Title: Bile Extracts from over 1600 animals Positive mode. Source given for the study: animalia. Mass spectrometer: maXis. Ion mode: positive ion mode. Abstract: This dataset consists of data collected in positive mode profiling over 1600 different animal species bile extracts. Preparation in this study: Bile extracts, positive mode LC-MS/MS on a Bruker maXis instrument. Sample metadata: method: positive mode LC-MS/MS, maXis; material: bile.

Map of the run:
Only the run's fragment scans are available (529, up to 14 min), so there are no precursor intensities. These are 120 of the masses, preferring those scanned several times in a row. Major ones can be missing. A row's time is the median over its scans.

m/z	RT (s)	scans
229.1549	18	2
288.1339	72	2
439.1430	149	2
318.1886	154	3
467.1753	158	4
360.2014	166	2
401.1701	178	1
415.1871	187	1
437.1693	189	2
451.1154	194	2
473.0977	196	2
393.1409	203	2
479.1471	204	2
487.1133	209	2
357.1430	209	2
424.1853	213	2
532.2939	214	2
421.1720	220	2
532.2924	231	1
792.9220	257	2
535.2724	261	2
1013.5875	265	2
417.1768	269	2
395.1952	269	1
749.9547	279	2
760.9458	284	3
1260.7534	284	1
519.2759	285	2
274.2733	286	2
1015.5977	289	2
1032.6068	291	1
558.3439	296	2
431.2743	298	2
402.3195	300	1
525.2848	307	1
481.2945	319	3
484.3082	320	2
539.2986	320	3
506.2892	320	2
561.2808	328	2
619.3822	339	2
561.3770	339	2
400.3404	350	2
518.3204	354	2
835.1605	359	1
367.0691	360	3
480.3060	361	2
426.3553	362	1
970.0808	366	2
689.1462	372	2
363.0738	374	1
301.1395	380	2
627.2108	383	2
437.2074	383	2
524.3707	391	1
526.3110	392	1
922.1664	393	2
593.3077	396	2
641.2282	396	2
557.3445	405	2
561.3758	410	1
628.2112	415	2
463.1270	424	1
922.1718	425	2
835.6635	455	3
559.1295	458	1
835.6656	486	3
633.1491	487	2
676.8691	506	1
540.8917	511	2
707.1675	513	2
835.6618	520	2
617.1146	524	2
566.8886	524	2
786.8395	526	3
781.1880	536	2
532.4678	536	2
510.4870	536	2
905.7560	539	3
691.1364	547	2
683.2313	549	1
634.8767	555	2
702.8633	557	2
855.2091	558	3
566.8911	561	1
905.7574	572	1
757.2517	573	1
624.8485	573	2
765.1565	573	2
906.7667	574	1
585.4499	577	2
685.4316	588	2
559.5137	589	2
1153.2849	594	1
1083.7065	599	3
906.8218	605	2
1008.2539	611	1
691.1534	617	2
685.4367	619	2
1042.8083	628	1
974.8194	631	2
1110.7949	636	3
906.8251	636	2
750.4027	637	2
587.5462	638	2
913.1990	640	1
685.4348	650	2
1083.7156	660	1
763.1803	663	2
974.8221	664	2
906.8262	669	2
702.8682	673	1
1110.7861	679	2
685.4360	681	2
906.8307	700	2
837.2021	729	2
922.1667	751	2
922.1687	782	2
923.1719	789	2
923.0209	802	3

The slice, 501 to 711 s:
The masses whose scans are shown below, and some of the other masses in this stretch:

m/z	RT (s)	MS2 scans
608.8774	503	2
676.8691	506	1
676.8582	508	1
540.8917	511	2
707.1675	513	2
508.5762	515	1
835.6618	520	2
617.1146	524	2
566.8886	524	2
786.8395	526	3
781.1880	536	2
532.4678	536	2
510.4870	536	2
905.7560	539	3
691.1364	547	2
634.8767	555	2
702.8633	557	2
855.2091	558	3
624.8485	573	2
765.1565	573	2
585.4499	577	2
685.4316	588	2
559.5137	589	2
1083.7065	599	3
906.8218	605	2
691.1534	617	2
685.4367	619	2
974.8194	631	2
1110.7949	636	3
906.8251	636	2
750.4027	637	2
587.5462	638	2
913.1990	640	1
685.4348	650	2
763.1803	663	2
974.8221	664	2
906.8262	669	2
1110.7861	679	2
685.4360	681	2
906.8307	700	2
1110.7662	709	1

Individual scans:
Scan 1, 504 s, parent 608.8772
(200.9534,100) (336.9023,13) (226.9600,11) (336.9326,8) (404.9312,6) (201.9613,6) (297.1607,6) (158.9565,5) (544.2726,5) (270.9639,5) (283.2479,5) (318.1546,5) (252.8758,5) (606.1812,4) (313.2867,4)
Reads as inorganic or metal-containing ion. A better scan would help confirm this. Confidence 0.78.

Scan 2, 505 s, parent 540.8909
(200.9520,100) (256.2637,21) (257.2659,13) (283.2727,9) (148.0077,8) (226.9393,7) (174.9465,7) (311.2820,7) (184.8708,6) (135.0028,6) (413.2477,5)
Reads as inorganic or metal-containing ion. Confidence 0.80.

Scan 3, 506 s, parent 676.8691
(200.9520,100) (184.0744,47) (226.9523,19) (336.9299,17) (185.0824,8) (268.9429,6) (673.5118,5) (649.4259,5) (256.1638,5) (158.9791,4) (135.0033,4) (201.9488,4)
Reads as inorganic or metal-containing ion. Confidence 0.80.

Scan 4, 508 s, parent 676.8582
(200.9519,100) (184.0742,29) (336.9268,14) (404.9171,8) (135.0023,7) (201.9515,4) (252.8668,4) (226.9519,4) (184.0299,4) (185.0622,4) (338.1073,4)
Reads as inorganic or metal-containing ion. Confidence 0.80.

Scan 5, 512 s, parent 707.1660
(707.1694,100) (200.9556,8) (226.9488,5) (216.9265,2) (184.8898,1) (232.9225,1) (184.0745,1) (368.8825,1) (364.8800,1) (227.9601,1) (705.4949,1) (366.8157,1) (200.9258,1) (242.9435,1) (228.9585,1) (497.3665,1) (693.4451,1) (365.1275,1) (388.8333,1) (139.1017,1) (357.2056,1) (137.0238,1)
Reads as siloxane background ion. A better scan would help confirm this. Confidence 0.93.

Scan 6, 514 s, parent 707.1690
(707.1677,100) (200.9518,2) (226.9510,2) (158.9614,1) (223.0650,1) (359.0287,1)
Reads as siloxane background ion. A better scan would help confirm this. Confidence 0.93.

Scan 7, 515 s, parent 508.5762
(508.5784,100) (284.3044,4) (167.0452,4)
Ion formula probably C35H74N+. A better scan would help confirm this.

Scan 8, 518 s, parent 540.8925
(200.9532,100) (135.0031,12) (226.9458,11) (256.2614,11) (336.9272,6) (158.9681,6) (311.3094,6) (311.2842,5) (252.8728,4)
Reads as inorganic or metal-containing ion. Confidence 0.80.

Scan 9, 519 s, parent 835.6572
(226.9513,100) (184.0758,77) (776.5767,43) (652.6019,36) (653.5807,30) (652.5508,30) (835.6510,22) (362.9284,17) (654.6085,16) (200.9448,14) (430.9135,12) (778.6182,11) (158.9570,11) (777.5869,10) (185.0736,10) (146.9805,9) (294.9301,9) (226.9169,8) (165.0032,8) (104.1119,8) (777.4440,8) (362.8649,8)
Ion formula probably C47H93N2NaO6P+. A better scan would help confirm this.

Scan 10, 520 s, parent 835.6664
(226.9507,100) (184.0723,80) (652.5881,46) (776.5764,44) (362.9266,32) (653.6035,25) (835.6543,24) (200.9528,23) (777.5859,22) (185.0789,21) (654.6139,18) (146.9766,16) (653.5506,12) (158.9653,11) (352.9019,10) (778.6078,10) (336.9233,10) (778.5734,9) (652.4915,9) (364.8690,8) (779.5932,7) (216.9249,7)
Ion formula probably C49H92N2O6P+. A better scan would help confirm this.

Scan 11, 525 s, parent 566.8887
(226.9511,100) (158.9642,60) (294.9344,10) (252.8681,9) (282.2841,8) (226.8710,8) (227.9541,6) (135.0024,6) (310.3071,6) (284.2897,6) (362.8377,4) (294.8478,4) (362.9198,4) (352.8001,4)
Reads as salt cluster ion. Confidence 0.80.

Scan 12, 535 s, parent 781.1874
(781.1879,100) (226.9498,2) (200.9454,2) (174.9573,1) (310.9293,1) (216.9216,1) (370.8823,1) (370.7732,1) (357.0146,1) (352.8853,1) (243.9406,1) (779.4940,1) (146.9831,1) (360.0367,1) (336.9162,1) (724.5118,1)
Reads as siloxane background ion. A better scan would help confirm this. Confidence 0.93.

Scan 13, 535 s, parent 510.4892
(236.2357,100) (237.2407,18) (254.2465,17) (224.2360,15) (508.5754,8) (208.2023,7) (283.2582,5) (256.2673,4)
Tentatively the lipid Cer 32:1;O2 (C32H63NO3, [M+H]+). A better scan would help confirm this. Confidence 0.70.

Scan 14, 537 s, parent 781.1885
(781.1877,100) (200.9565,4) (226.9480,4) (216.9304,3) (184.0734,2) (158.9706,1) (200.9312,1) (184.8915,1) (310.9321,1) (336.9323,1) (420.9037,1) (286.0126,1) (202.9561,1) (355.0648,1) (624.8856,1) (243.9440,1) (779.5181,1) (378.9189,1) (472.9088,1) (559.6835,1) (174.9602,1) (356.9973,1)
Reads as siloxane background ion. A better scan would help confirm this. Confidence 0.93.

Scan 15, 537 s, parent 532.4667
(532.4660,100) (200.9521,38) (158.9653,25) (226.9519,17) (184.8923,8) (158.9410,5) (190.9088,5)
Elutes with scan 13, and the two masses fit one molecule, C32H63NO3, as [M+H]+ there and [M+Na]+ here. That would make the ion C32H63NNaO3+.

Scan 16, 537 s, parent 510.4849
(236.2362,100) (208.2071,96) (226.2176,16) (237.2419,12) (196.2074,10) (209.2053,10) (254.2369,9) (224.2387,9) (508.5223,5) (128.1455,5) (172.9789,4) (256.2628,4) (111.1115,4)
Peaks explained: 236.2362 C16H30N+, 208.2071 C14H26N+. Tentatively the lipid Cer 32:1;O2 (C32H63NO3, [M+H]+). Confidence 0.55.

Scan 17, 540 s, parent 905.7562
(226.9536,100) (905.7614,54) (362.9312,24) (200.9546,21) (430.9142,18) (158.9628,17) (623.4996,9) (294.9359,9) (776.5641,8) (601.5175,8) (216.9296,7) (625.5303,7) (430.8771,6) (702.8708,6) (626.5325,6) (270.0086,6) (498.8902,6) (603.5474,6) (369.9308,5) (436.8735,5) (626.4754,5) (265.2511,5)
Assigned ions: 623.4996 C41H67O4+, 603.5474 C43H71O+, 601.5175 C39H69O4+, 265.2511 C18H33O+. Ion formula probably C59H101O6+. Much of the strong signal is not assigned to this ion.

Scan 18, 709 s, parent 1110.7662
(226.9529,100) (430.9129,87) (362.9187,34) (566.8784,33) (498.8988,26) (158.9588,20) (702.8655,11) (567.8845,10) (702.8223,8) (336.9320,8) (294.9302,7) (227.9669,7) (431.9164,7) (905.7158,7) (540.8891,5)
Probably not a sample metabolite as such: salt cluster ion, C16H12O28F6Na15+. Confidence 0.89.

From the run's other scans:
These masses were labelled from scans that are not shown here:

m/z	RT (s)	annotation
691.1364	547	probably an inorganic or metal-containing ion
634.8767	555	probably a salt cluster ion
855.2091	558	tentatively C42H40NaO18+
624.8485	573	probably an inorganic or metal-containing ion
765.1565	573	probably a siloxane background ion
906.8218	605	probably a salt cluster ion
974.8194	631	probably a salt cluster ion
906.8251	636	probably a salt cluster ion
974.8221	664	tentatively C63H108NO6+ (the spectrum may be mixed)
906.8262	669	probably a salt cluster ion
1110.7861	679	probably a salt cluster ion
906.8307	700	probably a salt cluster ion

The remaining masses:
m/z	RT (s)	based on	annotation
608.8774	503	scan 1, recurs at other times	probably an inorganic or metal-containing ion (perhaps background, or a peak's tail)
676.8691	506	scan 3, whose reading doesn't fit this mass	no label
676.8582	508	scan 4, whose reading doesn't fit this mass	no label
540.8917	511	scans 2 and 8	probably an inorganic or metal-containing ion
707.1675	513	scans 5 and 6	probably a siloxane background ion
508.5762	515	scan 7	tentatively C35H74N+
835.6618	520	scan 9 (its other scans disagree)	tentatively C47H93N2NaO6P+
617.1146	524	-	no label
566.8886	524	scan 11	probably a salt cluster ion
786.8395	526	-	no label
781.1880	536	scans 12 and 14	probably a siloxane background ion
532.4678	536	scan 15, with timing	probably [M+Na]+ of the molecule that gives 510.4870 (tentatively Cer 32:1;O2)
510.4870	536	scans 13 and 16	tentatively Cer 32:1;O2, C32H63NO3 [M+H]+
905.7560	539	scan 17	tentatively C59H101O6+ (the spectrum may be mixed)
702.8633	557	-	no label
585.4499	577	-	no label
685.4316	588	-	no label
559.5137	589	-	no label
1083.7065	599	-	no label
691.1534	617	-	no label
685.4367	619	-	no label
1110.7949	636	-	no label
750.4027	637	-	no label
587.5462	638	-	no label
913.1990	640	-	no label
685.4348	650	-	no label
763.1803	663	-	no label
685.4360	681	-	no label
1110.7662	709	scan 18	probably a salt cluster ion

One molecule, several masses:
- At 536 s, 2 masses probably come from one molecule, tentatively Cer 32:1;O2 (C32H63NO3): 510.4870 [M+H]+ and 532.4678 [M+Na]+.